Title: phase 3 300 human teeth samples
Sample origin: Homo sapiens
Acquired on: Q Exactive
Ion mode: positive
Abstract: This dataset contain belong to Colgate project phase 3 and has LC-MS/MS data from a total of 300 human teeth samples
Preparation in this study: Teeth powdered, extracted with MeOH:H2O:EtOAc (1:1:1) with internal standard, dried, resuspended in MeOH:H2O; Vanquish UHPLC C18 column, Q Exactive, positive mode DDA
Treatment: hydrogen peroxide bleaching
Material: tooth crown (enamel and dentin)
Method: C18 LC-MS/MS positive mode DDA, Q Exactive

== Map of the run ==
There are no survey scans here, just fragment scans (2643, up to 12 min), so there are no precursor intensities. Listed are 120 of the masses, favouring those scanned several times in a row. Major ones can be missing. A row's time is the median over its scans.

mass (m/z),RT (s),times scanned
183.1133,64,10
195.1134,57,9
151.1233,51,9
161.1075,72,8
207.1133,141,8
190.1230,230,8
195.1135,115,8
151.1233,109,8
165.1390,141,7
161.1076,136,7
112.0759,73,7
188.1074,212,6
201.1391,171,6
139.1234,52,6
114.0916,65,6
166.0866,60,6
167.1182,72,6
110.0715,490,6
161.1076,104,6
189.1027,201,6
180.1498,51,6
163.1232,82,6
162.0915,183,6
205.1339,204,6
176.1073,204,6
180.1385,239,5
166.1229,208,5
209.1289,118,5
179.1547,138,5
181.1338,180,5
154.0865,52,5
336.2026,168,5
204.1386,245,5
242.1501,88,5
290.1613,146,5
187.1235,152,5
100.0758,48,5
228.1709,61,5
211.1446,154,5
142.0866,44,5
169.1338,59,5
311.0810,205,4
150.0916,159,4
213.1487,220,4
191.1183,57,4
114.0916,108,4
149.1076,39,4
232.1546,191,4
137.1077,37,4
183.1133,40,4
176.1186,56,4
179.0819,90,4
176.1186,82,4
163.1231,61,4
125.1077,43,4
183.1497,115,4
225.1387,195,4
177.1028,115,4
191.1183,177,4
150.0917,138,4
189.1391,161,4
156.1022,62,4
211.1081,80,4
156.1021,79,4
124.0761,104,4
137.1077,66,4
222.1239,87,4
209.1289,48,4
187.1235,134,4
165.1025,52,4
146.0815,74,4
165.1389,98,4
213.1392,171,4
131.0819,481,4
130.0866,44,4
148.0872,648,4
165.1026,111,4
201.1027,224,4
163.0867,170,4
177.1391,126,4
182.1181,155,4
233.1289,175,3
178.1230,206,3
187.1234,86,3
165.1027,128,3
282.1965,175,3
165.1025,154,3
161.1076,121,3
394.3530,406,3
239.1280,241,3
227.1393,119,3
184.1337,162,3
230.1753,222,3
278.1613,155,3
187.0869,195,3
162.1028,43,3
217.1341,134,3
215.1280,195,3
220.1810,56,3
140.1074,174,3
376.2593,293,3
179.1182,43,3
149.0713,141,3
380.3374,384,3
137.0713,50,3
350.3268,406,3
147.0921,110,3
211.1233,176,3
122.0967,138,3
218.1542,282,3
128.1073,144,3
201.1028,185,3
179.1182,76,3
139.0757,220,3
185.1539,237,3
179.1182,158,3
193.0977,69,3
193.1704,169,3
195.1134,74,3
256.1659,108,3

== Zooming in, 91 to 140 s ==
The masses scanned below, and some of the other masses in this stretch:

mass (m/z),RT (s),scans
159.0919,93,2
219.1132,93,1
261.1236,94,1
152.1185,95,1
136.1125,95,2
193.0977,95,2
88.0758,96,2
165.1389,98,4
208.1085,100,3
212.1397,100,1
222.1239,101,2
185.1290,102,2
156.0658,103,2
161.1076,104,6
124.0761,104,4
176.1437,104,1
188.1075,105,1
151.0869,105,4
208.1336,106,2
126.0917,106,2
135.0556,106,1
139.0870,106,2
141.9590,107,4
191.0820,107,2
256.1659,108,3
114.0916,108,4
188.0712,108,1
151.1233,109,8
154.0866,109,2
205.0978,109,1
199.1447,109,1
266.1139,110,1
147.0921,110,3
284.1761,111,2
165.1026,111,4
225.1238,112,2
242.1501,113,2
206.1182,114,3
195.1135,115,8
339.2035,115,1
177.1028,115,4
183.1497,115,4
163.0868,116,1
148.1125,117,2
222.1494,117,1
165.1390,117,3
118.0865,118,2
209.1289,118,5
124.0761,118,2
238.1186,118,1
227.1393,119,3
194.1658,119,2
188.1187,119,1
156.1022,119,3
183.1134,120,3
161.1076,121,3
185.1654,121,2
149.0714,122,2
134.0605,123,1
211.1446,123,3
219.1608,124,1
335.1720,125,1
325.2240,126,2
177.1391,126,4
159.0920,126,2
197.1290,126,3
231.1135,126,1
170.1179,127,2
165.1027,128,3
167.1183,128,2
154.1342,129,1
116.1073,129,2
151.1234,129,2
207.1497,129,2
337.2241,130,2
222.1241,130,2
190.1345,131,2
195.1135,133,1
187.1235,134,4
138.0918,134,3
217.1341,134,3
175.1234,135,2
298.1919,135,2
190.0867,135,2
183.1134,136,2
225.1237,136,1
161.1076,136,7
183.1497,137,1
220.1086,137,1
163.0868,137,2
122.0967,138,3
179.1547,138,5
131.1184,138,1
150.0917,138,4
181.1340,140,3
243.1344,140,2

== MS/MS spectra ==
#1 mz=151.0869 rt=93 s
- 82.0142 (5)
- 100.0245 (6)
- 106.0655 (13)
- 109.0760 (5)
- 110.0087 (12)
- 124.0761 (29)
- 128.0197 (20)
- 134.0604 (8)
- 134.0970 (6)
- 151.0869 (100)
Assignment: Ion formula C8H11N2O+; adduct and structure open.
Assigned peaks:
151.0869 C8H11N2O+ precursor
134.0604 C8H8NO+ (loss of NH3)
124.0761 C7H10NO+ (loss of HCN)
109.0760 C6H9N2+ (loss of C2H2O)
106.0655 C7H8N+ (loss of CH3NO)

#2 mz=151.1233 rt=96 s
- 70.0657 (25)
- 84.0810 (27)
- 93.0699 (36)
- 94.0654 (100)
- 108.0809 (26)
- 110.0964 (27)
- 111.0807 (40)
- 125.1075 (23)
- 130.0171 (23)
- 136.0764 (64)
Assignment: Tentative composition C9H15N2+.
Assigned peaks:
125.1075 C7H13N2+ (loss of C2H2)
110.0964 C7H12N+ (loss of C2H3N)
108.0809 C7H10N+ (loss of C2H5N)
94.0654 C6H8N+ (loss of C3H7N)
93.0699 C7H9+ (loss of C2H6N2)
84.0810 C5H10N+ (loss of C4H5N)
70.0657 C4H8N+ (loss of C5H7N)

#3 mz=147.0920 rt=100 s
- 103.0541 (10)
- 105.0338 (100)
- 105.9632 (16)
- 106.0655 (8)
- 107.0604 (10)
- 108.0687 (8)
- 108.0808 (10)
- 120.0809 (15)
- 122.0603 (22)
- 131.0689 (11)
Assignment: Tentative composition C9H11N2+. This scan alone may not settle the call. Some main peaks are unassigned, so the spectrum may be mixed.

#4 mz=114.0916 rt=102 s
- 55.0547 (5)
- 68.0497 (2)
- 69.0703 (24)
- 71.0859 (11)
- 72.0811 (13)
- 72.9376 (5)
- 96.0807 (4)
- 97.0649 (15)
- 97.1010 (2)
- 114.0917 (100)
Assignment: Ion formula C6H12NO+; adduct and structure open.
Assigned peaks:
114.0917 C6H12NO+ precursor
97.0649 C6H9O+ (loss of NH3)
96.0807 C6H10N+ (loss of H2O)
72.0811 C4H10N+ (loss of C2H2O)
71.0859 C5H11+ (loss of HNCO)
69.0703 C5H9+ (loss of CH3NO)
68.0497 C4H6N+ (loss of C2H6O)
55.0547 C4H7+ (loss of C2H5NO)

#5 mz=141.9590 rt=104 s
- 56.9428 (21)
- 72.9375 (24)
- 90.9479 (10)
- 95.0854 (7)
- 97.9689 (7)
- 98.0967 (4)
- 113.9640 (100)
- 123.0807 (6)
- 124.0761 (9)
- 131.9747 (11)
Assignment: Probably not a sample metabolite as such: iron adduct ion, FeC3H4NO2+.

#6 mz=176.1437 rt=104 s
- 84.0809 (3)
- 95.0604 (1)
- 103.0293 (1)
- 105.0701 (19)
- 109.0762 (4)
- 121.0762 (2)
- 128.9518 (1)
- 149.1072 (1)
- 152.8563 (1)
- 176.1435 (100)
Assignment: Ion formula C12H18N+; adduct and structure open.
Assigned peaks:
176.1435 C12H18N+ precursor
105.0701 C8H9+ (loss of C4H9N)
84.0809 C5H10N+ (loss of C7H8)

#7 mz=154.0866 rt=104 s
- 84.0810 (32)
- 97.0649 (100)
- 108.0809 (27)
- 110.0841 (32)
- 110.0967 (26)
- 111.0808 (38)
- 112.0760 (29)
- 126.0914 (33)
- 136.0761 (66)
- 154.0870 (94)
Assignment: Ion formula C8H12NO2+; adduct and structure open.
Assigned peaks:
154.0870 C8H12NO2+ precursor
136.0761 C8H10NO+ (loss of H2O)
126.0914 C7H12NO+ (loss of CO)
112.0760 C6H10NO+ (loss of C2H2O)
111.0808 C7H11O+ (loss of HNCO)
110.0967 C7H12N+ (loss of CO2)
108.0809 C7H10N+ (loss of CH2O2)
97.0649 C6H9O+ (loss of C2H3NO)
84.0810 C5H10N+ (loss of C3H2O2)

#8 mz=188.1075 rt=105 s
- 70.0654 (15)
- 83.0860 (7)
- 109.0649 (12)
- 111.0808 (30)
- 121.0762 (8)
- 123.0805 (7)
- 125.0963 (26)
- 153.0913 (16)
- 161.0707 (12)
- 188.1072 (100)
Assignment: Tentative composition C12H14NO+.
Assigned peaks:
188.1072 C12H14NO+ precursor
123.0805 C8H11O+ (loss of C4H3N)
111.0808 C7H11O+ (loss of C5H3N)
109.0649 C7H9O+ (loss of C5H5N)
83.0860 C6H11+
70.0654 C4H8N+

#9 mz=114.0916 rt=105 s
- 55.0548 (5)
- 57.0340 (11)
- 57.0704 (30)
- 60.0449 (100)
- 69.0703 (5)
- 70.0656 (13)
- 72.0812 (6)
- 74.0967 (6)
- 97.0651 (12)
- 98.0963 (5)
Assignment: Likely formula C6H11NO ([M+H]+, ion C6H12NO+).
Assigned peaks:
97.0651 C6H9O+ (loss of NH3)
72.0812 C4H10N+ (loss of C2H2O)
70.0656 C4H8N+ (loss of C2H4O)
69.0703 C5H9+ (loss of CH3NO)
60.0449 C2H6NO+ (loss of C4H6)
57.0704 C4H9+ (loss of C2H3NO)
57.0340 C3H5O+ (loss of C3H7N)
55.0548 C4H7+ (loss of C2H5NO)

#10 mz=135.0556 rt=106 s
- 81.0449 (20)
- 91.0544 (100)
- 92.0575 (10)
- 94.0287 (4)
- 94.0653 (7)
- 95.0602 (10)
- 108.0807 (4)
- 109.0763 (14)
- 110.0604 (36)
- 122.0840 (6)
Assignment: Tentative composition C7H7N2O+.

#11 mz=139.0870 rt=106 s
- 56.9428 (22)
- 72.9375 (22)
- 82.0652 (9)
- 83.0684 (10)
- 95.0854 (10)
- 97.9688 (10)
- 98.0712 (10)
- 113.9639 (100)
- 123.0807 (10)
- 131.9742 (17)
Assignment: Ion formula C7H11N2O+; adduct and structure open. This scan alone may not settle the call. Some main peaks are unassigned, so the spectrum may be mixed.

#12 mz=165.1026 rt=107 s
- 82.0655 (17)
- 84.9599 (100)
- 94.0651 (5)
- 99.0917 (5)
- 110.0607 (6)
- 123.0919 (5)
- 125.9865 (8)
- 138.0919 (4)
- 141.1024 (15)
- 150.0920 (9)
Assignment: Ion formula C9H13N2O+; adduct and structure open. This scan alone may not settle the call. Some main peaks are unassigned, so the spectrum may be mixed.

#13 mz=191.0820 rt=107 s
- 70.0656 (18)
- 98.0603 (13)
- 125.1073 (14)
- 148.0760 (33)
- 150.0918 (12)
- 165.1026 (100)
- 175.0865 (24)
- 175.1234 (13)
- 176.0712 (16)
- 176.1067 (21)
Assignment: Tentative composition C10H11N2O2+. This scan alone may not settle the call. Some main peaks are unassigned, so the spectrum may be mixed.

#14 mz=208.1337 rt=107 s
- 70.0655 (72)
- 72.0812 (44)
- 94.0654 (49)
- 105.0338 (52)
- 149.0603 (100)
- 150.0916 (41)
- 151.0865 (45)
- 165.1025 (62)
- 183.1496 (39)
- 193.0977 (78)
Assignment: Tentative composition C12H18NO2+.
Assigned peaks:
150.0916 C9H12NO+ (loss of C3H6O)
149.0603 C9H9O2+ (loss of C3H9N)
105.0338 C7H5O+
94.0654 C6H8N+
72.0812 C4H10N+
70.0655 C4H8N+

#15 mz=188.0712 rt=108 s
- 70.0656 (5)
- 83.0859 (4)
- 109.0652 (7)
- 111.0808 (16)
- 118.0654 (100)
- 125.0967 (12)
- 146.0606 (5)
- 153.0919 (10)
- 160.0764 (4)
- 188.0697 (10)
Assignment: Ion formula C11H10NO2+; adduct and structure open.
Assigned peaks:
188.0697 C11H10NO2+ precursor
160.0764 C10H10NO+ (loss of CO)
146.0606 C9H8NO+ (loss of C2H2O)
118.0654 C8H8N+ (loss of C3H2O2)

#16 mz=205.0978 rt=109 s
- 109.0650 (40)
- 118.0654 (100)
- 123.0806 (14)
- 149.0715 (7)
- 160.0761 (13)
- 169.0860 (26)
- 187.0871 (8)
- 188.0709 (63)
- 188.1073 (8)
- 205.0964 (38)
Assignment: Ion formula C11H13N2O2+; adduct and structure open.
Assigned peaks:
205.0964 C11H13N2O2+ precursor
188.0709 C11H10NO2+ (loss of NH3)
187.0871 C11H11N2O+ (loss of H2O)
160.0761 C10H10NO+ (loss of CH3NO)
149.0715 C8H9N2O+ (loss of C3H4O)
123.0806 C8H11O+ (loss of C3H2N2O)
118.0654 C8H8N+ (loss of C3H5NO2)
109.0650 C7H9O+ (loss of C4H4N2O)

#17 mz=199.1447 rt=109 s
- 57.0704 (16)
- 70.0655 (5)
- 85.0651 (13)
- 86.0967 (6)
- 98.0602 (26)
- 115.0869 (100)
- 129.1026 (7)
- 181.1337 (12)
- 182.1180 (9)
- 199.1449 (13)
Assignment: Ion formula C10H19N2O2+; adduct and structure open.
Assigned peaks:
199.1449 C10H19N2O2+ precursor
182.1180 C10H16NO2+ (loss of NH3)
181.1337 C10H17N2O+ (loss of H2O)
129.1026 C6H13N2O+ (loss of C4H6O)
115.0869 C5H11N2O+ (loss of C5H8O)
98.0602 C5H8NO+
86.0967 C5H12N+
85.0651 C5H9O+
70.0655 C4H8N+
57.0704 C4H9+

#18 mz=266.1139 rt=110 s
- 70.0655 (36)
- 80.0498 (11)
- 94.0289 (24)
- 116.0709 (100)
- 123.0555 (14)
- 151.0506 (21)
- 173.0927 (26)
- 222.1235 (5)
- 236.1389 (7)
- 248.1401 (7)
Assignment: Likely formula C12H15N3O4 ([M+H]+, ion C12H16N3O4+). Class: Carboxylic acids and derivatives.
Candidates for C12H15N3O4 [M+H]+, with the chance of each:
O=C(NCC(=O)N1CCCC1C(=O)O)c1ccc[nH]1 (in silico), p=21%
something else, p=79%
Assigned peaks:
222.1235 C11H16N3O2+ (loss of CO2)
173.0927 C7H13N2O3+ (loss of C5H3NO)
151.0506 C7H7N2O2+
123.0555 C6H7N2O+
116.0709 C5H10NO2+
94.0289 C5H4NO+
80.0498 C5H6N+
70.0655 C4H8N+

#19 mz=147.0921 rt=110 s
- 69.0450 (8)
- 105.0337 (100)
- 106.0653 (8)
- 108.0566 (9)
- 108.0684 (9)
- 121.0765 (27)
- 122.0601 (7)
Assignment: Ion formula C9H11N2+; adduct and structure open. This scan alone may not settle the call. Some main peaks are unassigned, so the spectrum may be mixed.

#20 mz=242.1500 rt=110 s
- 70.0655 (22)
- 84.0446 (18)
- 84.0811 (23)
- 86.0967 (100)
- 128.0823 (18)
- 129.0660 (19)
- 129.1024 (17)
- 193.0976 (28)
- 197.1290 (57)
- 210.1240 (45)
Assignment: Tentative composition C11H20N3O3+. Class: Carboxylic acids and derivatives.
Assigned peaks:
210.1240 C10H16N3O2+ (loss of CH4O)
197.1290 C10H17N2O2+ (loss of CH3NO)
193.0976 C10H13N2O2+
129.1024 C6H13N2O+
129.0660 C5H9N2O2+
128.0823 C5H10N3O+
86.0967 C5H12N+
84.0811 C5H10N+
84.0446 C4H6NO+
70.0655 C4H8N+

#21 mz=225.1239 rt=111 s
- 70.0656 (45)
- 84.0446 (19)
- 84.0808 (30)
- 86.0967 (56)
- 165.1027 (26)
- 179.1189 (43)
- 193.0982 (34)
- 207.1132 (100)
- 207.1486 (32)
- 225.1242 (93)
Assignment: Ion formula C11H17N2O3+; adduct and structure open.
Assigned peaks:
225.1242 C11H17N2O3+ precursor
207.1132 C11H15N2O2+ (loss of H2O)
193.0982 C10H13N2O2+ (loss of CH4O)
179.1189 C10H15N2O+ (loss of CH2O2)
165.1027 C9H13N2O+ (loss of C2H4O2)
86.0967 C5H12N+
84.0808 C5H10N+
84.0446 C4H6NO+
70.0656 C4H8N+

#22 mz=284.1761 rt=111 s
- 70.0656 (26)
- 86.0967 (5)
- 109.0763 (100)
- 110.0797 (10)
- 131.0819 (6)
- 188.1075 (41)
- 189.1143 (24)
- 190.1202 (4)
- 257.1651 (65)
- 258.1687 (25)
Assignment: Ion formula C17H22N3O+; adduct and structure open.
Assigned peaks:
257.1651 C16H21N2O+ (loss of HCN)
188.1075 C12H14NO+ (loss of C5H8N2)
109.0763 C6H9N2+
86.0967 C5H12N+
70.0656 C4H8N+

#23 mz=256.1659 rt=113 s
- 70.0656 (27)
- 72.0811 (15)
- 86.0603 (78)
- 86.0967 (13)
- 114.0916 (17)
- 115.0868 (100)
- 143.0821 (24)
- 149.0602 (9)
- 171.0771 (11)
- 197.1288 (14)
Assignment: Tentative composition C12H22N3O3+. Class: Carboxylic acids and derivatives.
Assigned peaks:
197.1288 C10H17N2O2+ (loss of C2H5NO)
171.0771 C7H11N2O3+ (loss of C5H11N)
149.0602 C9H9O2+
143.0821 C6H11N2O2+
115.0868 C5H11N2O+
114.0916 C6H12NO+
86.0967 C5H12N+
86.0603 C4H8NO+
72.0811 C4H10N+
70.0656 C4H8N+

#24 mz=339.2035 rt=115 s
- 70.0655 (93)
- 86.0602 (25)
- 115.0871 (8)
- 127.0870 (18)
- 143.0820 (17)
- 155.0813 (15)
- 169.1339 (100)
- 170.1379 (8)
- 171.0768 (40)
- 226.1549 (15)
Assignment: Likely formula C16H26N4O4 ([M+H]+, ion C16H27N4O4+). Class: Carboxylic acids and derivatives.
Assigned peaks:
226.1549 C11H20N3O2+
171.0768 C7H11N2O3+
169.1339 C9H17N2O+
155.0813 C7H11N2O2+
143.0820 C6H11N2O2+
127.0870 C6H11N2O+
115.0871 C5H11N2O+
86.0602 C4H8NO+
70.0655 C4H8N+

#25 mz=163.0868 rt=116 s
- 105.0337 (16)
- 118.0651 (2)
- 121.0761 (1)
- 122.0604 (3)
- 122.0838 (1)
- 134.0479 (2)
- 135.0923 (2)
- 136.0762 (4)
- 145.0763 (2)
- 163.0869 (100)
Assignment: Ion formula C9H11N2O+; adduct and structure open.
Assigned peaks:
163.0869 C9H11N2O+ precursor
145.0763 C9H9N2+ (loss of H2O)
136.0762 C8H10NO+ (loss of HCN)
135.0923 C8H11N2+ (loss of CO)
134.0479 C7H6N2O+•
122.0604 C7H8NO+ (loss of C2H3N)
121.0761 C7H9N2+ (loss of C2H2O)
118.0651 C8H8N+ (loss of CH3NO)
105.0337 C7H5O+ (loss of C2H6N2)

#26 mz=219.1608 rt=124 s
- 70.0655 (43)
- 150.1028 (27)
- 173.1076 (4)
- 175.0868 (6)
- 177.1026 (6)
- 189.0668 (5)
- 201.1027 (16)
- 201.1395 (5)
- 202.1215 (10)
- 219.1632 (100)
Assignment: By mass alone: 173.1076 C11H13N2+, 150.1028 C8H12N3+, 70.0655 C4H8N+.

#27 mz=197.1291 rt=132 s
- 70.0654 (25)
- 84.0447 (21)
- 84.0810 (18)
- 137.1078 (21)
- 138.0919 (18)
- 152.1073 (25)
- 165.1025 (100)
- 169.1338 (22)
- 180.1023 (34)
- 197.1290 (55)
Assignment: Tentative composition C10H17N2O2+.
Assigned peaks:
197.1290 C10H17N2O2+ precursor
180.1023 C10H14NO2+ (loss of NH3)
169.1338 C9H17N2O+ (loss of CO)
165.1025 C9H13N2O+ (loss of CH4O)
152.1073 C9H14NO+ (loss of CH3NO)
138.0919 C8H12NO+ (loss of C2H5NO)
137.1078 C8H13N2+ (loss of C2H4O2)
84.0810 C5H10N+
84.0447 C4H6NO+
70.0654 C4H8N+

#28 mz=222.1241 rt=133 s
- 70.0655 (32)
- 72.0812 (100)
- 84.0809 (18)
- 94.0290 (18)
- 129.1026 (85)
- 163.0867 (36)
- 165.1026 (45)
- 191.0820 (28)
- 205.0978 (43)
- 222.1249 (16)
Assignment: Ion formula C11H16N3O2+; adduct and structure open. Class: Carboxylic acids and derivatives.
Assigned peaks:
222.1249 C11H16N3O2+ precursor
205.0978 C11H13N2O2+ (loss of NH3)
191.0820 C10H11N2O2+ (loss of CH5N)
165.1026 C9H13N2O+ (loss of C2H3NO)
163.0867 C9H11N2O+ (loss of C2H5NO)
129.1026 C6H13N2O+ (loss of C5H3NO)
94.0290 C5H4NO+
84.0809 C5H10N+
72.0812 C4H10N+
70.0655 C4H8N+

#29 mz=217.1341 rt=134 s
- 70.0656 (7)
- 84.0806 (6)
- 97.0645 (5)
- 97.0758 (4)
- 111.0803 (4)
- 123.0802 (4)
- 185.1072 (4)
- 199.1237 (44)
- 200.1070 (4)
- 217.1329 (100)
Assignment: Ion formula C13H17N2O+; adduct and structure open.
Assigned peaks:
217.1329 C13H17N2O+ precursor
200.1070 C13H14NO+ (loss of NH3)
199.1237 C13H15N2+ (loss of H2O)
185.1072 C12H13N2+ (loss of CH4O)
123.0802 C8H11O+ (loss of C5H6N2)
111.0803 C7H11O+
97.0758 C5H9N2+
97.0645 C6H9O+
84.0806 C5H10N+
70.0656 C4H8N+

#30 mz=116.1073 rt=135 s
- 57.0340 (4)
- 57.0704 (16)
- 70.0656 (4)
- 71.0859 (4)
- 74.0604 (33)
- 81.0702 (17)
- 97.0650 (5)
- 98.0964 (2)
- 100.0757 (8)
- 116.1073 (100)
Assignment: Ion formula C6H14NO+; adduct and structure open.
Assigned peaks:
116.1073 C6H14NO+ precursor
100.0757 C5H10NO+ (loss of CH4)
98.0964 C6H12N+ (loss of H2O)
81.0702 C6H9+ (loss of H2O + NH3)
74.0604 C3H8NO+ (loss of C3H6)
71.0859 C5H11+ (loss of CH3NO)
70.0656 C4H8N+ (loss of C2H6O)
57.0704 C4H9+ (loss of C2H5NO)
57.0340 C3H5O+ (loss of C3H9N)

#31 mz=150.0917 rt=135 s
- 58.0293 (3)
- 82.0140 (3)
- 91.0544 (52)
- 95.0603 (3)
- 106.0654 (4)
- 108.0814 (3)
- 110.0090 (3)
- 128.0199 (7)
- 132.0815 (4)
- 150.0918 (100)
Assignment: Ion formula C9H12NO+; adduct and structure open. Class: Benzene and substituted derivatives.
Assigned peaks:
150.0918 C9H12NO+ precursor
132.0815 C9H10N+ (loss of H2O)
108.0814 C7H10N+ (loss of C2H2O)
106.0654 C7H8N+ (loss of C2H4O)
91.0544 C7H7+ (loss of C2H5NO)
58.0293 C2H4NO+ (loss of C7H8)

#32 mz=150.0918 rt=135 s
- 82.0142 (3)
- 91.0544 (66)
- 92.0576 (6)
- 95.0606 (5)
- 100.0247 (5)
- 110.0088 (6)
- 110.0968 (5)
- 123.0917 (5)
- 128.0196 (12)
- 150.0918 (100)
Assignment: Ion formula C9H12NO+; adduct and structure open. Class: Benzene and substituted derivatives.
Assigned peaks:
150.0918 C9H12NO+ precursor
91.0544 C7H7+ (loss of C2H5NO)

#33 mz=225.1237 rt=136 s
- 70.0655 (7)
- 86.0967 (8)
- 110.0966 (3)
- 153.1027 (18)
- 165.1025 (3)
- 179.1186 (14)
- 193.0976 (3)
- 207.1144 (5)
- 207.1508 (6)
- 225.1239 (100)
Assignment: Ion formula C11H17N2O3+; adduct and structure open.
Assigned peaks:
225.1239 C11H17N2O3+ precursor
193.0976 C10H13N2O2+ (loss of CH4O)
179.1186 C10H15N2O+ (loss of CH2O2)
165.1025 C9H13N2O+ (loss of C2H4O2)
153.1027 C8H13N2O+ (loss of C3H4O2)
110.0966 C7H12N+
86.0967 C5H12N+
70.0655 C4H8N+

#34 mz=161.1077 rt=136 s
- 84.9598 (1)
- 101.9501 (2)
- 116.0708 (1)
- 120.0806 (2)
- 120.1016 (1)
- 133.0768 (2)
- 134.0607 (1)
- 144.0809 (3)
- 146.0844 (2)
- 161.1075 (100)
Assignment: Ion formula C10H13N2+; adduct and structure open.
Assigned peaks:
161.1075 C10H13N2+ precursor
146.0844 C9H10N2+•
144.0809 C10H10N+ (loss of NH3)
133.0768 C8H9N2+ (loss of C2H4)
120.0806 C8H10N+ (loss of C2H3N)

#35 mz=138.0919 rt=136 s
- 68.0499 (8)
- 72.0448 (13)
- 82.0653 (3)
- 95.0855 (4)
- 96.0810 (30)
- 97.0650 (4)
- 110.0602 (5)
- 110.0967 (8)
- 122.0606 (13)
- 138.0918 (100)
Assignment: Ion formula C8H12NO+; adduct and structure open.
Candidates for C8H11NO [M+H]+, with the chance of each:
2-Acetyl-1-ethylpyrrole, CCn1cccc1C(C)=O, p=15%
something else, p=85%
Assigned peaks:
138.0918 C8H12NO+ precursor
122.0606 C7H8NO+ (loss of CH4)
110.0967 C7H12N+ (loss of CO)
110.0602 C6H8NO+ (loss of C2H4)
97.0650 C6H9O+ (loss of C2H3N)
96.0810 C6H10N+ (loss of C2H2O)
95.0855 C7H11+ (loss of HNCO)
82.0653 C5H8N+ (loss of C3H4O)
72.0448 C3H6NO+ (loss of C5H6)
68.0499 C4H6N+ (loss of C4H6O)

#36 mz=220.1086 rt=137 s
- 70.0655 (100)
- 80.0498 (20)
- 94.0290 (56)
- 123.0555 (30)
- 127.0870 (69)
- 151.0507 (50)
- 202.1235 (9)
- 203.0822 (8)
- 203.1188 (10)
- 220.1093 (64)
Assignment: Likely formula C11H13N3O2 ([M+H]+, ion C11H14N3O2+). Class: Carboxylic acids and derivatives.
Candidates for C11H13N3O2 [M+H]+, with the chance of each:
O=C(c1ccc[nH]1)N1CC(=O)N(C2CC2)C1 (in silico), p=13%
something else, p=87%
Assigned peaks:
220.1093 C11H14N3O2+ precursor
203.0822 C11H11N2O2+ (loss of NH3)
151.0507 C7H7N2O2+ (loss of C4H7N)
127.0870 C6H11N2O+ (loss of C5H3NO)
123.0555 C6H7N2O+ (loss of C5H7NO)
94.0290 C5H4NO+
80.0498 C5H6N+
70.0655 C4H8N+

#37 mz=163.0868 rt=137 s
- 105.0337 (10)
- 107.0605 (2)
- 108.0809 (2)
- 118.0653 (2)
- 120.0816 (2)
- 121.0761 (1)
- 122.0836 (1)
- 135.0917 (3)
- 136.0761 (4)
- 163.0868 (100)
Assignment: Ion formula C9H11N2O+; adduct and structure open.
Assigned peaks:
163.0868 C9H11N2O+ precursor
136.0761 C8H10NO+ (loss of HCN)
135.0917 C8H11N2+ (loss of CO)
122.0836 C7H10N2+•
121.0761 C7H9N2+ (loss of C2H2O)
120.0816 C8H10N+ (loss of HNCO)
118.0653 C8H8N+ (loss of CH3NO)
108.0809 C7H10N+ (loss of C2HNO)
107.0605 C6H7N2+ (loss of C3H4O)
105.0337 C7H5O+ (loss of C2H6N2)

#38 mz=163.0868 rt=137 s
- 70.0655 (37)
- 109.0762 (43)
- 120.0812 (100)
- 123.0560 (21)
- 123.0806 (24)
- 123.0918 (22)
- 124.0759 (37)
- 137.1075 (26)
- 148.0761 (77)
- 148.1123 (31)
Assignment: Ion formula C9H11N2O+; adduct and structure open.
Assigned peaks:
124.0759 C7H10NO+ (loss of C2HN)
123.0806 C8H11O+ (loss of CN2)
123.0560 C6H7N2O+ (loss of C3H4)
120.0812 C8H10N+ (loss of HNCO)
109.0762 C6H9N2+ (loss of C3H2O)
70.0655 C4H8N+ (loss of C5H3NO)

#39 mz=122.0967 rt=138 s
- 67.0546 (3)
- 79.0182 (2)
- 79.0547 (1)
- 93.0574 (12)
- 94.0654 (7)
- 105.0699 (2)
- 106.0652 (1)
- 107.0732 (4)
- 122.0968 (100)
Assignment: Ion formula C8H12N+; adduct and structure open.
Assigned peaks:
122.0968 C8H12N+ precursor
107.0732 C7H9N+•
106.0652 C7H8N+ (loss of CH4)
105.0699 C8H9+ (loss of NH3)
94.0654 C6H8N+ (loss of C2H4)
93.0574 C6H7N+•
79.0547 C6H7+ (loss of C2H5N)
67.0546 C5H7+ (loss of C3H5N)

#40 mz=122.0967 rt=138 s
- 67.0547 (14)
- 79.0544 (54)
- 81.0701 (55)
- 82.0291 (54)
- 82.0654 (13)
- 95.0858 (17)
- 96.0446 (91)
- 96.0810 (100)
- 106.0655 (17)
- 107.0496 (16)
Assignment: Ion formula C8H12N+; adduct and structure open.
Assigned peaks:
106.0655 C7H8N+ (loss of CH4)
96.0810 C6H10N+ (loss of C2H2)
95.0858 C7H11+ (loss of HCN)
82.0654 C5H8N+ (loss of C3H4)
81.0701 C6H9+ (loss of C2H3N)
79.0544 C6H7+ (loss of C2H5N)
67.0547 C5H7+ (loss of C3H5N)

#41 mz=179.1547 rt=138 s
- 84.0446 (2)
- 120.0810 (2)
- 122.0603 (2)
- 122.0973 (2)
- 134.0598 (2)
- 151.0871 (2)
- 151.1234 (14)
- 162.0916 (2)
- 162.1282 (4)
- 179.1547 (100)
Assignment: Ion formula C11H19N2+; adduct and structure open.
Assigned peaks:
179.1547 C11H19N2+ precursor
162.1282 C11H16N+ (loss of NH3)
151.1234 C9H15N2+ (loss of C2H4)
122.0973 C8H12N+ (loss of C3H7N)
120.0810 C8H10N+ (loss of C3H9N)

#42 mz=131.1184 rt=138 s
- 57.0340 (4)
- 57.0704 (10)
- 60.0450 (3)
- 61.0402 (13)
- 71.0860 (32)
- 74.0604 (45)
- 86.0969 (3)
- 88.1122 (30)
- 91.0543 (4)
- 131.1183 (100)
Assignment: Likely formula C6H14N2O ([M+H]+, ion C6H15N2O+). Class: Organic carbonic acids and derivatives.
Candidates for C6H14N2O [M+H]+, with the chance of each:
pentylurea, CCCCCNC(N)=O, p=21%
3-methylbutylurea, CC(C)CCNC(N)=O, p=4%
something else, p=75%
Assigned peaks:
131.1183 C6H15N2O+ precursor
88.1122 C5H14N+ (loss of HNCO)
86.0969 C5H12N+ (loss of CH3NO)
74.0604 C3H8NO+ (loss of C3H7N)
71.0860 C5H11+ (loss of CH4N2O)
60.0450 C2H6NO+ (loss of C4H9N)
57.0704 C4H9+ (loss of C2H6N2O)
57.0340 C3H5O+ (loss of C3H10N2)

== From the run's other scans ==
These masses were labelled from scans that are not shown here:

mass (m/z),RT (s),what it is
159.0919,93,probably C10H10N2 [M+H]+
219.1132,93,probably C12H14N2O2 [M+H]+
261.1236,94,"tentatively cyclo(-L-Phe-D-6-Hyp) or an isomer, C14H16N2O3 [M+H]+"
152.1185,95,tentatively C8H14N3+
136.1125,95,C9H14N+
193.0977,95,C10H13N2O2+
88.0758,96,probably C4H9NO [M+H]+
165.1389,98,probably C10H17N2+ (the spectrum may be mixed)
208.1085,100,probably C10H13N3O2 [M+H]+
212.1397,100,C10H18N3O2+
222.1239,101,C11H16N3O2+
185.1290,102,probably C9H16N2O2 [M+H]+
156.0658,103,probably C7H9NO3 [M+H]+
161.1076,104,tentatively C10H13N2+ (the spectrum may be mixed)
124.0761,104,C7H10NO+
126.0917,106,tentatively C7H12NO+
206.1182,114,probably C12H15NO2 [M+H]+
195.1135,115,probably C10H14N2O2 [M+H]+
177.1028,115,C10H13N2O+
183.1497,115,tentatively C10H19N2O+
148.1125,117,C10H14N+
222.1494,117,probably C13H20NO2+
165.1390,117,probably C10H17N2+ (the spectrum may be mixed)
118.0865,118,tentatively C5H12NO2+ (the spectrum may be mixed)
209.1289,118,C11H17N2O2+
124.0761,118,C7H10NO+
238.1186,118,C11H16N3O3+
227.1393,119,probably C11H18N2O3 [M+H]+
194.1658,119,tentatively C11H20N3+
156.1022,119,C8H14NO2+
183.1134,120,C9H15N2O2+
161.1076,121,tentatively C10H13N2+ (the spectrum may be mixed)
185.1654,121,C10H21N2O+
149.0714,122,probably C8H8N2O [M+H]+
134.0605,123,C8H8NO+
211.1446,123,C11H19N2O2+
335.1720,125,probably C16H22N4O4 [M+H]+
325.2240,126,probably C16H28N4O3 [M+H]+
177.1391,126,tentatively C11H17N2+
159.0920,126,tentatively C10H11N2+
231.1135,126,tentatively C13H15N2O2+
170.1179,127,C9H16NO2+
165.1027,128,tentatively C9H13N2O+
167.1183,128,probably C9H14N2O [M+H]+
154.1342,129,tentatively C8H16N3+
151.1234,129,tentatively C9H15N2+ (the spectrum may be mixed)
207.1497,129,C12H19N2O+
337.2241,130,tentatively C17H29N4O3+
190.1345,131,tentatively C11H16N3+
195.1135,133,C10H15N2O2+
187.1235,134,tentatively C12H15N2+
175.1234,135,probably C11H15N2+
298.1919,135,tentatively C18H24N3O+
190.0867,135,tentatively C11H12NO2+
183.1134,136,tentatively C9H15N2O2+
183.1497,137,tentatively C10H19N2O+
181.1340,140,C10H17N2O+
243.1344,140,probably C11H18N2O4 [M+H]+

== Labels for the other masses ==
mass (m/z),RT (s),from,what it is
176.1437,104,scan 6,C12H18N+
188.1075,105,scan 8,tentatively C12H14NO+
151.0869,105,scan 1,C8H11N2O+
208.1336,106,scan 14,tentatively C12H18NO2+
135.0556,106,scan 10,tentatively C7H7N2O+
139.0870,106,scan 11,probably C7H11N2O+ (the spectrum may be mixed)
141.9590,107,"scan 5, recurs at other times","probably an iron adduct ion (perhaps background, or a peak's tail)"
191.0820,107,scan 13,tentatively C10H11N2O2+ (the spectrum may be mixed)
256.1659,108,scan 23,tentatively C12H22N3O3+
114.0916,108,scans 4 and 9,probably C6H11NO [M+H]+
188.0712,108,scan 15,C11H10NO2+
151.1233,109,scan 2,tentatively C9H15N2+
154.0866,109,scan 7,C8H12NO2+
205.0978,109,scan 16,C11H13N2O2+
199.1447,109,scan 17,C10H19N2O2+
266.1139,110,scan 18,probably C12H15N3O4 [M+H]+
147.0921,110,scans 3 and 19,tentatively C9H11N2+ (the spectrum may be mixed)
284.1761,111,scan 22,C17H22N3O+
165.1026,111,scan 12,probably C9H13N2O+ (the spectrum may be mixed)
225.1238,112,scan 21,C11H17N2O3+
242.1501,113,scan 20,tentatively C11H20N3O3+
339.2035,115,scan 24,probably C16H26N4O4 [M+H]+
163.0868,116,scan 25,C9H11N2O+
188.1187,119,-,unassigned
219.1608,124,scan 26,unassigned
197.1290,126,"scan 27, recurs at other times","tentatively C10H17N2O2+ (perhaps background, or a peak's tail)"
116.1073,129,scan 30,C6H14NO+
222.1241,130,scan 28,C11H16N3O2+
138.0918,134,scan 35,C8H12NO+
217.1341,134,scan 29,C13H17N2O+
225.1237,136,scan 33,C11H17N2O3+
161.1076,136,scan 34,C10H13N2+
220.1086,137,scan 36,probably C11H13N3O2 [M+H]+
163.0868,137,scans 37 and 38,C9H11N2O+
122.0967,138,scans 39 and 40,C8H12N+
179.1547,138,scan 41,C11H19N2+
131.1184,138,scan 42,probably C6H14N2O [M+H]+
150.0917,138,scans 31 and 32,C9H12NO+